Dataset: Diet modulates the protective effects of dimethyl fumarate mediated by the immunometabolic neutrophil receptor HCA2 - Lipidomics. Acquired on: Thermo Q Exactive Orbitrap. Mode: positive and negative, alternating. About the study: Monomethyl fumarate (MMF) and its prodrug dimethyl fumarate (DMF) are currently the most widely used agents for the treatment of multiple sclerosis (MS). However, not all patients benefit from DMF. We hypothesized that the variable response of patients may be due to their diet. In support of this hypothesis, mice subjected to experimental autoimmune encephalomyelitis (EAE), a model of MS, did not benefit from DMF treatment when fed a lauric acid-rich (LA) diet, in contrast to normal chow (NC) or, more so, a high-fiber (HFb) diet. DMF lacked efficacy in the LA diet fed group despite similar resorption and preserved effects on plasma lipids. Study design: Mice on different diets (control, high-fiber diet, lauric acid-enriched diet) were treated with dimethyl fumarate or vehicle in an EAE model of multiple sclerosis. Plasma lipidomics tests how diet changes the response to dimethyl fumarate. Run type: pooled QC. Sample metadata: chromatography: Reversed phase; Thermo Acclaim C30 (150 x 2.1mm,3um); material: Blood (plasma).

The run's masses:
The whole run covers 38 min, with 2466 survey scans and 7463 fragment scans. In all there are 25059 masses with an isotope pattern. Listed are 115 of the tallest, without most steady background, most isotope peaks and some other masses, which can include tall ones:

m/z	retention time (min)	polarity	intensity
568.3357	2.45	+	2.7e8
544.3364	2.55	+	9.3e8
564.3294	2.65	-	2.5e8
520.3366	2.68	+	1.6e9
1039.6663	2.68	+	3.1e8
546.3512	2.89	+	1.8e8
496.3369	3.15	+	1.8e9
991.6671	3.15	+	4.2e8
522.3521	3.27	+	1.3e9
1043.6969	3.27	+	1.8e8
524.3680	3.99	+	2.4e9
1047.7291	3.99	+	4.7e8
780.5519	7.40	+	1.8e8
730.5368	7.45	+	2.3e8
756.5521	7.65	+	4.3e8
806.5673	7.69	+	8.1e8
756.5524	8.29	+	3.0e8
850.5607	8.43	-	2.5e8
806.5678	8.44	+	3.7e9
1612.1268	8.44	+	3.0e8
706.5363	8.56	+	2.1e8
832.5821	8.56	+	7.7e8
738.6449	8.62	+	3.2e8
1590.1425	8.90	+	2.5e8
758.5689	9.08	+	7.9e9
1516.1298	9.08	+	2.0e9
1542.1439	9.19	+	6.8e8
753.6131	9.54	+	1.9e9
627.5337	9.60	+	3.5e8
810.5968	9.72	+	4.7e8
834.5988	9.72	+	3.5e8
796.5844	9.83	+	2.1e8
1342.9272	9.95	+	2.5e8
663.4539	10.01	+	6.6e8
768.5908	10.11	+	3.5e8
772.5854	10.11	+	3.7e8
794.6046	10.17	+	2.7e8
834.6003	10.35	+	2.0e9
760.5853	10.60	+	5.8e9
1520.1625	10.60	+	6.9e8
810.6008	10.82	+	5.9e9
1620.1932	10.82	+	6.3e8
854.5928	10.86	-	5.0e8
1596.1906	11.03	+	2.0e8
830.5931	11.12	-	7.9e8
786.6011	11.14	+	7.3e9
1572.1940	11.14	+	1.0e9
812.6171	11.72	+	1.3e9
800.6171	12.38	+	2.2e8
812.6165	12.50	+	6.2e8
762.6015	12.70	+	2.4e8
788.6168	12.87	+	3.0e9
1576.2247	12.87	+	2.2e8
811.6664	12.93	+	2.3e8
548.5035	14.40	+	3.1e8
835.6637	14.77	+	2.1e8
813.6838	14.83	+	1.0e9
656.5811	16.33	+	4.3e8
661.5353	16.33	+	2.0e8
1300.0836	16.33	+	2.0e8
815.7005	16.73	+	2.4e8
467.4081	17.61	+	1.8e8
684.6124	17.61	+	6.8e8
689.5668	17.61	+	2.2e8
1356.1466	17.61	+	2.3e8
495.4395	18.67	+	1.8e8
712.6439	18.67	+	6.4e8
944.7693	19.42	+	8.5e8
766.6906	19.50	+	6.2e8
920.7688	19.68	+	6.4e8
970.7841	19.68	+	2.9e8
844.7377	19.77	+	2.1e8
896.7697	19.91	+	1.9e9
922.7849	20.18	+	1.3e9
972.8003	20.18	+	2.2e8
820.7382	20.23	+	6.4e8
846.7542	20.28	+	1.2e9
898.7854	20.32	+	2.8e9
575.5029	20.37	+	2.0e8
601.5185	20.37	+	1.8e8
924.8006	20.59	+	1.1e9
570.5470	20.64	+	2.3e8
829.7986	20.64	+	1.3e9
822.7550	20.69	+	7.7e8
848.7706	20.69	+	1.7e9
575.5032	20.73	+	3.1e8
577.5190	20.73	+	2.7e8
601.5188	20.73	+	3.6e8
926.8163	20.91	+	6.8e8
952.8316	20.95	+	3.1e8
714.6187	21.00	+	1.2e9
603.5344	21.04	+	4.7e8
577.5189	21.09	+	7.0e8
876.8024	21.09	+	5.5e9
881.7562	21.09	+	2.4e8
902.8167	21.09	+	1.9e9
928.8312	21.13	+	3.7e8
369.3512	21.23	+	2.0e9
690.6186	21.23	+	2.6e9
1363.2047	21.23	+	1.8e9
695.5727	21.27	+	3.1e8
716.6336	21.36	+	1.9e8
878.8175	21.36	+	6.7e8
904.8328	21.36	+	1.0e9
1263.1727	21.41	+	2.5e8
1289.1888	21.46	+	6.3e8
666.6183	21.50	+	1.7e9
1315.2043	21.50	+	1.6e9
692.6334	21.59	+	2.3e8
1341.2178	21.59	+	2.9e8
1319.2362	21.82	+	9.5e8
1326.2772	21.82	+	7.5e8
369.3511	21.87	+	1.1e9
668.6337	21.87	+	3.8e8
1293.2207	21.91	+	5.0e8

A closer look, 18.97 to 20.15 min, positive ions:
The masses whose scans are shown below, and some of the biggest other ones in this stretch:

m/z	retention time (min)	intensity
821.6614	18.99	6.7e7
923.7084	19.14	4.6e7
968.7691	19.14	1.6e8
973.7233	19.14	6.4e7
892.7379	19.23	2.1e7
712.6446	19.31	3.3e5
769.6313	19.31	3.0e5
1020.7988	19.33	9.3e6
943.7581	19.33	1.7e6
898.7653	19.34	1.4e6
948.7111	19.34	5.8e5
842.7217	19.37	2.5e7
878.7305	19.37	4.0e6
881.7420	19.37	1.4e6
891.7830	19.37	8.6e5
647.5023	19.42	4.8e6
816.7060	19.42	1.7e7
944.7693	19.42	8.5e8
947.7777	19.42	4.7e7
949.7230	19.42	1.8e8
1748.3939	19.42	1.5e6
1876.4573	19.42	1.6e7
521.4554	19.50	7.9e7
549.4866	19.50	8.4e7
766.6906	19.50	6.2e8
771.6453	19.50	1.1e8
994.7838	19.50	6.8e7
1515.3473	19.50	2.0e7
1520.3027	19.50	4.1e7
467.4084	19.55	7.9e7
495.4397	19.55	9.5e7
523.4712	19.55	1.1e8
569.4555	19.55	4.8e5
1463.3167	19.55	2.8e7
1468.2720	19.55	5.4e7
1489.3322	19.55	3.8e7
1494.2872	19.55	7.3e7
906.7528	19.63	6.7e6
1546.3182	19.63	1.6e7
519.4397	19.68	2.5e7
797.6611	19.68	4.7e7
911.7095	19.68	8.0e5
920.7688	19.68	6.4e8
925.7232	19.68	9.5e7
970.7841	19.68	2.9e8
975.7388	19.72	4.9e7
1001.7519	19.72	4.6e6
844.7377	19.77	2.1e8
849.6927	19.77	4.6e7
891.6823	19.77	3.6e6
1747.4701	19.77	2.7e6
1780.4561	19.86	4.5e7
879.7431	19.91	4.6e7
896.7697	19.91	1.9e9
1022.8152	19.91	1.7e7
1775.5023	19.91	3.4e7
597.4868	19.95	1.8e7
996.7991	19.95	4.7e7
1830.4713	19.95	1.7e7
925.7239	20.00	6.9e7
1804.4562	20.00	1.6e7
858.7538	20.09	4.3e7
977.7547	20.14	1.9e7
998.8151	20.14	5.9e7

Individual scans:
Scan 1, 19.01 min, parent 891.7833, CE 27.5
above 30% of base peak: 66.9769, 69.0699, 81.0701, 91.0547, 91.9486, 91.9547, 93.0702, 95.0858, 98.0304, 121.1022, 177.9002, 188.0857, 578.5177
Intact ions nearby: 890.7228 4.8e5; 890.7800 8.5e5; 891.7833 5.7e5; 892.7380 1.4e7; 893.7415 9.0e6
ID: Tentative composition C55H104NO7+. Estimated probability 0.86. Likely class: Glycerolipids. What was isolated is the M+1 isotope of that ion.

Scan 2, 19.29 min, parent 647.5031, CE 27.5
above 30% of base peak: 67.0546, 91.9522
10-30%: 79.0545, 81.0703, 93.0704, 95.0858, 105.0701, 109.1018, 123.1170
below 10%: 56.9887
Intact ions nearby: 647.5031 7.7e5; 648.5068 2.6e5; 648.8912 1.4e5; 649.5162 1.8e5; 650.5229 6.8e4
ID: Tentative composition C43H67O4+. A better scan would help confirm this. Estimated probability 0.86.
Peak formulas, by exact mass: m/z 67.0546 C5H7+; m/z 79.0545 C6H7+; m/z 81.0703 C6H9+; m/z 93.0704 C7H9+; m/z 95.0858 C7H11+; m/z 105.0701 C8H9+; m/z 109.1018 C8H13+; m/z 123.1170 C9H15+

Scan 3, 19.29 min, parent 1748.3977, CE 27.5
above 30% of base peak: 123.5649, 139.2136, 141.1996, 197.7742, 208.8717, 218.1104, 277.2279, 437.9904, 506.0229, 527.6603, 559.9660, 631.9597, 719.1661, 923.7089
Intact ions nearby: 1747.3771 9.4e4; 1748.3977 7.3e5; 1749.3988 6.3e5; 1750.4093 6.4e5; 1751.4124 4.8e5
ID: Tentative composition C112H188NaO12+. This ion alone may not settle the call. Much of the strong signal is not assigned to this ion.

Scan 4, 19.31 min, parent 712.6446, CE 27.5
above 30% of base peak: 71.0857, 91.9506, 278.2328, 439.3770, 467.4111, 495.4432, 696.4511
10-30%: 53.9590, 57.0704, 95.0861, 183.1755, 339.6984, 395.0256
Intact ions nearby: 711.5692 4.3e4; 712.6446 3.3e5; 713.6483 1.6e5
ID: The ion is C43H86NO6+. Estimated probability 0.99. Likely class: Glycerolipids.
Peak formulas, by exact mass: m/z 57.0704 C4H9+; m/z 71.0857 C5H11+; m/z 95.0861 C7H11+; m/z 183.1755 C12H23O+; m/z 278.2328 C14H32NO4+; m/z 439.3770 C27H51O4+; m/z 467.4111 C29H55O4+; m/z 495.4432 C31H59O4+

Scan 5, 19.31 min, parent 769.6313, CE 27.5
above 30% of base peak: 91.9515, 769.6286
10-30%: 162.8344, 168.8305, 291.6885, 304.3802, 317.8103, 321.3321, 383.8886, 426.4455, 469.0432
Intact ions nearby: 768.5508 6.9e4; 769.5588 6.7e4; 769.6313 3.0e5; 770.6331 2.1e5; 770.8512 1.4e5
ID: Tentative composition C47H86NaO6+. This ion alone may not settle the call. Much of the strong signal is not assigned to this ion.

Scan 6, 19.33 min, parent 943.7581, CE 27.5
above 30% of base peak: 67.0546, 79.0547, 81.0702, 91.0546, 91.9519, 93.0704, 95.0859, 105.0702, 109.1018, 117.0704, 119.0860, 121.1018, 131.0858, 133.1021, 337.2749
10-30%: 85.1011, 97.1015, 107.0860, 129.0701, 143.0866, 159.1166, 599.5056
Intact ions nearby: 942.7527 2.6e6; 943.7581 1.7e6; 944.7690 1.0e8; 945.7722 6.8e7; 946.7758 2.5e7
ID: Tentative composition C61H100NO6+.

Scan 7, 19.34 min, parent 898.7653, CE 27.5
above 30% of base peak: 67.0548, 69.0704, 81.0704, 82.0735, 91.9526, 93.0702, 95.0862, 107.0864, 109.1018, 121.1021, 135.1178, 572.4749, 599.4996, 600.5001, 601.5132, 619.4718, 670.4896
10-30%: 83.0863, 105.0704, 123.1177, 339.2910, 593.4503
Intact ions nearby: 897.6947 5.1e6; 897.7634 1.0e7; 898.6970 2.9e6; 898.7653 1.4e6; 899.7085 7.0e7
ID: Fragments with one fitting formula: 135.1178 C10H15+, 123.1177 C9H15+, 121.1021 C9H13+, 109.1018 C8H13+, 107.0864 C8H11+, 105.0704 C8H9+, 95.0862 C7H11+, 93.0702 C7H9+, 83.0863 C6H11+, 81.0704 C6H9+, 69.0704 C5H9+, 67.0548 C5H7+. No formula scored well. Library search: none. The spectrum may be mixed.

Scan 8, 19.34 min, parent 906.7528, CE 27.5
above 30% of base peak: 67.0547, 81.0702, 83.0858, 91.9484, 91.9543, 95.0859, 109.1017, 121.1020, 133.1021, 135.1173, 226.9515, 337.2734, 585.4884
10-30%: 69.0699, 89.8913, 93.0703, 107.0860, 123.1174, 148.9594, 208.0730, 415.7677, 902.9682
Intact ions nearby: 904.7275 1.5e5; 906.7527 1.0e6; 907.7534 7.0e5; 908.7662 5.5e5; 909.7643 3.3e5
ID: C58H100NO6+; most likely C58H96O6 as [M+NH4]+. No structure assigned. Estimated probability 0.91.
Peak formulas, by exact mass: m/z 67.0547 C5H7+; m/z 69.0699 C5H9+; m/z 81.0702 C6H9+; m/z 83.0858 C6H11+; m/z 93.0703 C7H9+; m/z 95.0859 C7H11+; m/z 107.0860 C8H11+; m/z 109.1017 C8H13+; m/z 121.1020 C9H13+; m/z 123.1174 C9H15+; m/z 133.1021 C10H13+; m/z 135.1173 C10H15+; m/z 208.0730 C11H12O4+•; m/z 337.2734 C21H37O3+; m/z 585.4884 C38H65O4+

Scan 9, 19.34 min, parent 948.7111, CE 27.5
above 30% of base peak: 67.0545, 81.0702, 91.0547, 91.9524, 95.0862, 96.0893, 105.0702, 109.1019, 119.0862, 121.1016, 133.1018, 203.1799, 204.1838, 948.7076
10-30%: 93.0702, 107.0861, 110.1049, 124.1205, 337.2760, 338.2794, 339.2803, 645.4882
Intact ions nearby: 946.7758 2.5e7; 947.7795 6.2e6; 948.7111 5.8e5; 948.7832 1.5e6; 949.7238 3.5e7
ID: Fragments with one fitting formula: 133.1018 C10H13+, 121.1016 C9H13+, 119.0862 C9H11+, 109.1019 C8H13+, 107.0861 C8H11+, 105.0702 C8H9+, 95.0862 C7H11+, 93.0702 C7H9+, 91.0547 C7H7+, 81.0702 C6H9+, 67.0545 C5H7+. Often a marker: 91.0547 (benzyl or tropylium); isomers are possible. No formula scored well. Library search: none. The spectrum may be mixed.

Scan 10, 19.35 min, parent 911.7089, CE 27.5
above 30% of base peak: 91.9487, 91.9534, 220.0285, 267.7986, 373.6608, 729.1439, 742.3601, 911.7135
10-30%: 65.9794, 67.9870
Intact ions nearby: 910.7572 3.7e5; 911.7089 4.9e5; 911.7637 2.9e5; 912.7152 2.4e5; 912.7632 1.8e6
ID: Appears at about the same time as scan 8, and the two masses fit one molecule, C58H96O6, as [M+NH4]+ there and [M+Na]+ here. So this ion is probably C58H96NaO6+.

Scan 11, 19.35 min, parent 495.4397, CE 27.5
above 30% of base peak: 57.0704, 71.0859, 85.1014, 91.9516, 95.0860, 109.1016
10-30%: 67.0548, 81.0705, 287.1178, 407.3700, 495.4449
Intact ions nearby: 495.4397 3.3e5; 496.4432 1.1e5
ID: Tentative composition C31H59O4+. Estimated probability 0.77. Likely class: Glycerolipids.
Peak formulas, by exact mass: m/z 57.0704 C4H9+; m/z 67.0548 C5H7+; m/z 71.0859 C5H11+; m/z 81.0705 C6H9+; m/z 85.1014 C6H13+; m/z 95.0860 C7H11+; m/z 109.1016 C8H13+; m/z 407.3700 C30H47+; m/z 495.4449 C31H59O4+ precursor

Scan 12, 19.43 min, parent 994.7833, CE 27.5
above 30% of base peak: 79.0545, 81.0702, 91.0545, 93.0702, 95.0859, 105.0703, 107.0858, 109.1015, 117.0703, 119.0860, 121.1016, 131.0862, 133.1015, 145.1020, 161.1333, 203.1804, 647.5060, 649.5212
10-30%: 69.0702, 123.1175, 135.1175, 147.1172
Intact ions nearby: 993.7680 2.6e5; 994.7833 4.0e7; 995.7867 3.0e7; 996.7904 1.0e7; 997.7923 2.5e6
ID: triacylglycerol; TG 62:13; C65H100O6; [M+NH4]+. Only the total of carbons and double bonds is known.
Peak formulas, by exact mass: m/z 69.0702 C5H9+; m/z 79.0545 C6H7+; m/z 81.0702 C6H9+; m/z 91.0545 C7H7+; m/z 93.0702 C7H9+; m/z 95.0859 C7H11+; m/z 105.0703 C8H9+; m/z 107.0858 C8H11+; m/z 109.1015 C8H13+; m/z 117.0703 C9H9+; m/z 119.0860 C9H11+; m/z 121.1016 C9H13+; m/z 123.1175 C9H15+; m/z 131.0862 C10H11+; m/z 133.1015 C10H13+; m/z 135.1175 C10H15+; m/z 145.1020 C11H13+; m/z 147.1172 C11H15+; m/z 161.1333 C12H17+; m/z 203.1804 C15H23+; m/z 647.5060 C43H67O4+; m/z 649.5212 C43H69O4+

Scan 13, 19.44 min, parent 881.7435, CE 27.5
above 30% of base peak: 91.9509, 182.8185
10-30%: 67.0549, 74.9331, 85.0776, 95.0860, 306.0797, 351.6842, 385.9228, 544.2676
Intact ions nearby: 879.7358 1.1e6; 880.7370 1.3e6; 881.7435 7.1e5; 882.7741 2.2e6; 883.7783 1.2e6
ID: Tentative composition C56H98NO6+. What was isolated is the M+1 isotope of that ion.

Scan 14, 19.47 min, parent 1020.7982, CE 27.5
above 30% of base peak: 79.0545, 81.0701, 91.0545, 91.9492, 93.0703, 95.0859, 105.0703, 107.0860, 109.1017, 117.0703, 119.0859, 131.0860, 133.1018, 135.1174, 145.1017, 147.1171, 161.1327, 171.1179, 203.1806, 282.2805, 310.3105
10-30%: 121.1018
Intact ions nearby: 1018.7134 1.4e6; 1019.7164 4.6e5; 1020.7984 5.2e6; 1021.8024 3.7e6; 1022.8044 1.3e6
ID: The ion is C67H106NO6+. Estimated probability 0.93. Likely class: Glycerolipids.
Peak formulas, by exact mass: m/z 79.0545 C6H7+; m/z 81.0701 C6H9+; m/z 91.0545 C7H7+; m/z 93.0703 C7H9+; m/z 95.0859 C7H11+; m/z 105.0703 C8H9+; m/z 107.0860 C8H11+; m/z 109.1017 C8H13+; m/z 117.0703 C9H9+; m/z 119.0859 C9H11+; m/z 121.1018 C9H13+; m/z 131.0860 C10H11+; m/z 133.1018 C10H13+; m/z 135.1174 C10H15+; m/z 145.1017 C11H13+; m/z 147.1171 C11H15+; m/z 161.1327 C12H17+; m/z 171.1179 C13H15+; m/z 203.1806 C15H23+; m/z 282.2805 C18H36NO+; m/z 310.3105 C20H40NO+

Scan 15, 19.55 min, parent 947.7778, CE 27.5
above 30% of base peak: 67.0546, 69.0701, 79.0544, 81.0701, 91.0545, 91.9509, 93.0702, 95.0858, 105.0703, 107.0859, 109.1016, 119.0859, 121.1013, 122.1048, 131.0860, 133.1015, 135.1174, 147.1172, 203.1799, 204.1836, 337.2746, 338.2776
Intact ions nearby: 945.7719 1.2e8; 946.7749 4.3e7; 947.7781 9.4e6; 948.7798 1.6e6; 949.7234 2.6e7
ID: The ion is C60H103N2O6+. This ion alone may not settle the call. Estimated probability 0.97.
Peak formulas, by exact mass: m/z 67.0546 C5H7+; m/z 69.0701 C5H9+; m/z 79.0544 C6H7+; m/z 81.0701 C6H9+; m/z 91.0545 C7H7+; m/z 93.0702 C7H9+; m/z 95.0858 C7H11+; m/z 105.0703 C8H9+; m/z 107.0859 C8H11+; m/z 109.1016 C8H13+; m/z 119.0859 C9H11+; m/z 121.1013 C9H13+; m/z 131.0860 C10H11+; m/z 133.1015 C10H13+; m/z 135.1174 C10H15+; m/z 147.1172 C11H15+; m/z 203.1799 C15H23+; m/z 337.2746 C21H37O3+

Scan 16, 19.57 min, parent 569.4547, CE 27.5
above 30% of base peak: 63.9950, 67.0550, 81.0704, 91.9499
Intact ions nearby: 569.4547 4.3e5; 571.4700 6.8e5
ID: The ion is C35H62NaO4+. This ion alone may not settle the call. Estimated probability 0.97.
Peak formulas, by exact mass: m/z 63.9950 C4O+•; m/z 67.0550 C5H7+; m/z 81.0704 C6H9+

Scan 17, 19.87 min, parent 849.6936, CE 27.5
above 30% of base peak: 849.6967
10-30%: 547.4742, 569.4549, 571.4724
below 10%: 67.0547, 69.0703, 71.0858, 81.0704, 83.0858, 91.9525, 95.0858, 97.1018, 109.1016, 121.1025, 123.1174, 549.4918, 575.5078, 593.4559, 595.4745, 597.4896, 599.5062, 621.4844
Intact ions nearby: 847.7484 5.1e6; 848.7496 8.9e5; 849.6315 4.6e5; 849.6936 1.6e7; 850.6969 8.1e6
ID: Tentative composition C53H94NaO6+.
Peak formulas, by exact mass: m/z 67.0547 C5H7+; m/z 69.0703 C5H9+; m/z 71.0858 C5H11+; m/z 81.0704 C6H9+; m/z 83.0858 C6H11+; m/z 95.0858 C7H11+; m/z 97.1018 C7H13+; m/z 109.1016 C8H13+; m/z 121.1025 C9H13+; m/z 123.1174 C9H15+; m/z 549.4918 C35H65O4+; m/z 575.5078 C37H67O4+; m/z 593.4559 C37H62NaO4+; m/z 621.4844 C39H66NaO4+; m/z 849.6967 C53H94NaO6+ precursor

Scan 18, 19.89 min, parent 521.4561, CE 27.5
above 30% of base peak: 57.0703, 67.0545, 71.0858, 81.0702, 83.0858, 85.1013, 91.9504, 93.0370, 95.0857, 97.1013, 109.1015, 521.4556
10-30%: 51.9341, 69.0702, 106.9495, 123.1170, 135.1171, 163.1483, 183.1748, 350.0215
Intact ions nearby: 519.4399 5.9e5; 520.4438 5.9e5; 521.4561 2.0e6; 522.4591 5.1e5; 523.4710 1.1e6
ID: C33H61O4+; most likely C33H62O5 as [M+H-H2O]+. No structure assigned. Estimated probability 0.80.
Peak formulas, by exact mass: m/z 57.0703 C4H9+; m/z 67.0545 C5H7+; m/z 69.0702 C5H9+; m/z 71.0858 C5H11+; m/z 81.0702 C6H9+; m/z 83.0858 C6H11+; m/z 85.1013 C6H13+; m/z 95.0857 C7H11+; m/z 97.1013 C7H13+; m/z 109.1015 C8H13+; m/z 123.1170 C9H15+; m/z 135.1171 C10H15+; m/z 163.1483 C12H19+; m/z 183.1748 C12H23O+; m/z 521.4556 C33H61O4+ precursor

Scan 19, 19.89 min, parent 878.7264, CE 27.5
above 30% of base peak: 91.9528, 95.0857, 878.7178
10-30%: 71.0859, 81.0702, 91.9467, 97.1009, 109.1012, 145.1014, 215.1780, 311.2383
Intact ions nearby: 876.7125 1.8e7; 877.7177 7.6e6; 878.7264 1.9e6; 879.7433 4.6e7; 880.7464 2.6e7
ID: Tentative composition C54H97NNaO6+. This ion alone may not settle the call. Estimated probability 0.62.
Peak formulas, by exact mass: m/z 71.0859 C5H11+; m/z 81.0702 C6H9+; m/z 95.0857 C7H11+; m/z 97.1009 C7H13+; m/z 109.1012 C8H13+; m/z 145.1014 C11H13+; m/z 311.2383 C22H31O+; m/z 878.7178 C54H97NNaO6+ precursor

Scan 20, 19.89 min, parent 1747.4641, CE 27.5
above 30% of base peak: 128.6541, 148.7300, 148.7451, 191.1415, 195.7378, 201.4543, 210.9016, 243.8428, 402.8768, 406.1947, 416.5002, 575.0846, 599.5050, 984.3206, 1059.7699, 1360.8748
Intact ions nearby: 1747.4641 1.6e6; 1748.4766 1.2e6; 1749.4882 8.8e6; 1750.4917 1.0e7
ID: Tentative composition C112H196NO12+. This ion alone may not settle the call. Much of the strong signal is not assigned to this ion.

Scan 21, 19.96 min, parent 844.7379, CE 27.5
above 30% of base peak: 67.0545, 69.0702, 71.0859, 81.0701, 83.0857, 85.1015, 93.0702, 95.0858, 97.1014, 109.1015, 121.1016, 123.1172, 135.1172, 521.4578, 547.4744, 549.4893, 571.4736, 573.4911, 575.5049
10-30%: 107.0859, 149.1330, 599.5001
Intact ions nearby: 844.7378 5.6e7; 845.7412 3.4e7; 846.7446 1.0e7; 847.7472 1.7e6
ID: Lipid: TG 50:4 (C53H94O6, [M+NH4]+).
Peak formulas, by exact mass: m/z 67.0545 C5H7+; m/z 69.0702 C5H9+; m/z 71.0859 C5H11+; m/z 81.0701 C6H9+; m/z 83.0857 C6H11+; m/z 85.1015 C6H13+; m/z 93.0702 C7H9+; m/z 95.0858 C7H11+; m/z 97.1014 C7H13+; m/z 107.0859 C8H11+; m/z 109.1015 C8H13+; m/z 121.1016 C9H13+; m/z 123.1172 C9H15+; m/z 135.1172 C10H15+; m/z 149.1330 C11H17+; m/z 521.4578 C33H61O4+; m/z 547.4744 C35H63O4+; m/z 549.4893 C35H65O4+; m/z 571.4736 C37H63O4+; m/z 573.4911 C37H65O4+; m/z 575.5049 C37H67O4+

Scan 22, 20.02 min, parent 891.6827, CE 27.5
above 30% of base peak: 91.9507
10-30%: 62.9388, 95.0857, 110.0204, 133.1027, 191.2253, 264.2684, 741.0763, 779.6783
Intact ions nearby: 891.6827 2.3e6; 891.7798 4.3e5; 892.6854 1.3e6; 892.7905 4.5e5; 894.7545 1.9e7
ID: Tentative composition C55H96KO6+. This ion alone may not settle the call. Much of the strong signal is not assigned to this ion.

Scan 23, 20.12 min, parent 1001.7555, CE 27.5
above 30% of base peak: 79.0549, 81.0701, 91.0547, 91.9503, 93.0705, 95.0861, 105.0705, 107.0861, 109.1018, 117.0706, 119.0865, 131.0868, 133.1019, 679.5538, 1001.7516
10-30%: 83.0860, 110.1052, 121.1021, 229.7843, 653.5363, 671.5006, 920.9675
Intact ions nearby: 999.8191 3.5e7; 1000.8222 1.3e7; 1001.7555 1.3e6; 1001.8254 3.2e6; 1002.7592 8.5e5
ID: The ion is C65H102NaO6+. Estimated probability 0.97. Likely class: Glycerolipids. This ion alone may not settle the call. The spectrum may be mixed.
Peak formulas, by exact mass: m/z 79.0549 C6H7+; m/z 81.0701 C6H9+; m/z 83.0860 C6H11+; m/z 91.0547 C7H7+; m/z 93.0705 C7H9+; m/z 95.0861 C7H11+; m/z 105.0705 C8H9+; m/z 107.0861 C8H11+; m/z 109.1018 C8H13+; m/z 117.0706 C9H9+; m/z 119.0865 C9H11+; m/z 121.1021 C9H13+; m/z 131.0868 C10H11+; m/z 133.1019 C10H13+; m/z 653.5363 C46H69O2+; m/z 1001.7516 C65H102NaO6+ precursor

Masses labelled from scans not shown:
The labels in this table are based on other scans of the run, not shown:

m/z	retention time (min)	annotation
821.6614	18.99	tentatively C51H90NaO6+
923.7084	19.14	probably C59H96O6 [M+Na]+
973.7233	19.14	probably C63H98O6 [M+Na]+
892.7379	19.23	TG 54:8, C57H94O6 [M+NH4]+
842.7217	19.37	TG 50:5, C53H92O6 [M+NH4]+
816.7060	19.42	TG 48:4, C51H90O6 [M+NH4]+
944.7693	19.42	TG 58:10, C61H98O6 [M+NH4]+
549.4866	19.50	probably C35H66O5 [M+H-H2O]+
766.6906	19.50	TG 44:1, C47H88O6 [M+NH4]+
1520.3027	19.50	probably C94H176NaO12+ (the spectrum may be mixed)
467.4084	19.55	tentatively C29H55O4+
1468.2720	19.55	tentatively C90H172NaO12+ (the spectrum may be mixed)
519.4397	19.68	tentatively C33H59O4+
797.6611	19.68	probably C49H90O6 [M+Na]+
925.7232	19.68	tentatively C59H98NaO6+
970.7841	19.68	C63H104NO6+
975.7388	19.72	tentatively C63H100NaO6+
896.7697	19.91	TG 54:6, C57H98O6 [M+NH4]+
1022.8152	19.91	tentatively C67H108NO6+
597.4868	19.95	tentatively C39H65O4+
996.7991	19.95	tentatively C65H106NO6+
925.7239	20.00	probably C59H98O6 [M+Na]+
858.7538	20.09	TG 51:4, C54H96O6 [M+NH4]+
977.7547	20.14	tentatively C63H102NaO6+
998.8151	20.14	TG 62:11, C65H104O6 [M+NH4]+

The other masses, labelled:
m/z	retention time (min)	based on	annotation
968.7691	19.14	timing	probably [M+NH4]+ of the molecule that gives 973.7233 (C63H98O6)
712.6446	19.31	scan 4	C43H86NO6+
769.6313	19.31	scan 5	tentatively C47H86NaO6+ (the spectrum may be mixed)
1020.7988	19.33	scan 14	C67H106NO6+
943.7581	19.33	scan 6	perhaps an isotope peak of C61H100NO6+
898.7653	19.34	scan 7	no label
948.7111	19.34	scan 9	no label
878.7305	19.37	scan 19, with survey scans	probably an isotope peak of 877.7269, and not the ion that its scan alone suggests
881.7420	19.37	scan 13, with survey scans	probably an isotope peak of 880.7380
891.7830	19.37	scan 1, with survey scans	probably an isotope peak of 890.7806
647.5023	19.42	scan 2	tentatively C43H67O4+
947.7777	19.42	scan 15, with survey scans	probably an isotope peak of 944.7693, and not the ion that its scan alone suggests
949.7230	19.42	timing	probably [M+Na]+ of the molecule that gives 944.7693 (TG 58:10)
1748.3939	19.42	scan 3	tentatively C112H188NaO12+ (the spectrum may be mixed)
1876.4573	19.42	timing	probably [2M+Na]+ of the molecule that gives 944.7693 (TG 58:10)
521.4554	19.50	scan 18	probably C33H62O5 [M+H-H2O]+
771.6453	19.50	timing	probably [M+Na]+ of the molecule that gives 766.6906 (TG 44:1)
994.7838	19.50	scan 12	TG 62:13, C65H100O6 [M+NH4]+
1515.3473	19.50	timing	probably [2M+NH4]+ of the molecule that gives 766.6906 (TG 44:1)
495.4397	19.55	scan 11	tentatively C31H59O4+
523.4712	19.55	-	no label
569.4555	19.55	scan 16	probably C35H62NaO4+
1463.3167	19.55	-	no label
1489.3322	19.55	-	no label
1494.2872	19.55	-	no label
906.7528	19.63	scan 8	probably C58H96O6 [M+NH4]+
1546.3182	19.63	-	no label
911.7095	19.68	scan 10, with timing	probably [M+Na]+ of the molecule that gives 906.7528 (C58H96O6)
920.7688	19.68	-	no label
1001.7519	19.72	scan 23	probably C65H102NaO6+ (the spectrum may be mixed)
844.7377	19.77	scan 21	TG 50:4, C53H94O6 [M+NH4]+
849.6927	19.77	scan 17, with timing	probably [M+Na]+ of the molecule that gives 844.7377 (TG 50:4)
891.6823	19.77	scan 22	tentatively C55H96KO6+ (the spectrum may be mixed)
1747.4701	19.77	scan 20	tentatively C112H196NO12+ (the spectrum may be mixed)
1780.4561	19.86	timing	probably [2M+Na]+ of the molecule that gives 896.7697 (TG 54:6)
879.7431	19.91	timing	probably [M+H]+ of the molecule that gives 896.7697 (TG 54:6)
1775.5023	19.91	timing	probably [2M+NH4]+ of the molecule that gives 896.7697 (TG 54:6)
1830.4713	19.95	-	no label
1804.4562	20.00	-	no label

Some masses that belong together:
- At 19.14 min, 2 masses probably come from one molecule, C63H98O6: 973.7233 [M+Na]+ and 968.7691 [M+NH4]+.
- At 19.42 min, 3 masses probably come from one molecule, TG 58:10 (C61H98O6): 944.7693 [M+NH4]+, 949.7230 [M+Na]+ and 1876.4573 [2M+Na]+.
- At 19.50 min, 3 masses probably come from one molecule, TG 44:1 (C47H88O6): 766.6906 [M+NH4]+, 771.6453 [M+Na]+ and 1515.3473 [2M+NH4]+.
- At 19.63 min, 2 masses probably come from one molecule, C58H96O6: 906.7528 [M+NH4]+ and 911.7095 [M+Na]+.
- At 19.77 min, 2 masses probably come from one molecule, TG 50:4 (C53H94O6): 844.7377 [M+NH4]+ and 849.6927 [M+Na]+.
- At 19.91 min, 4 masses probably come from one molecule, TG 54:6 (C57H98O6): 896.7697 [M+NH4]+, 879.7431 [M+H]+, 1780.4561 [2M+Na]+ and 1775.5023 [2M+NH4]+.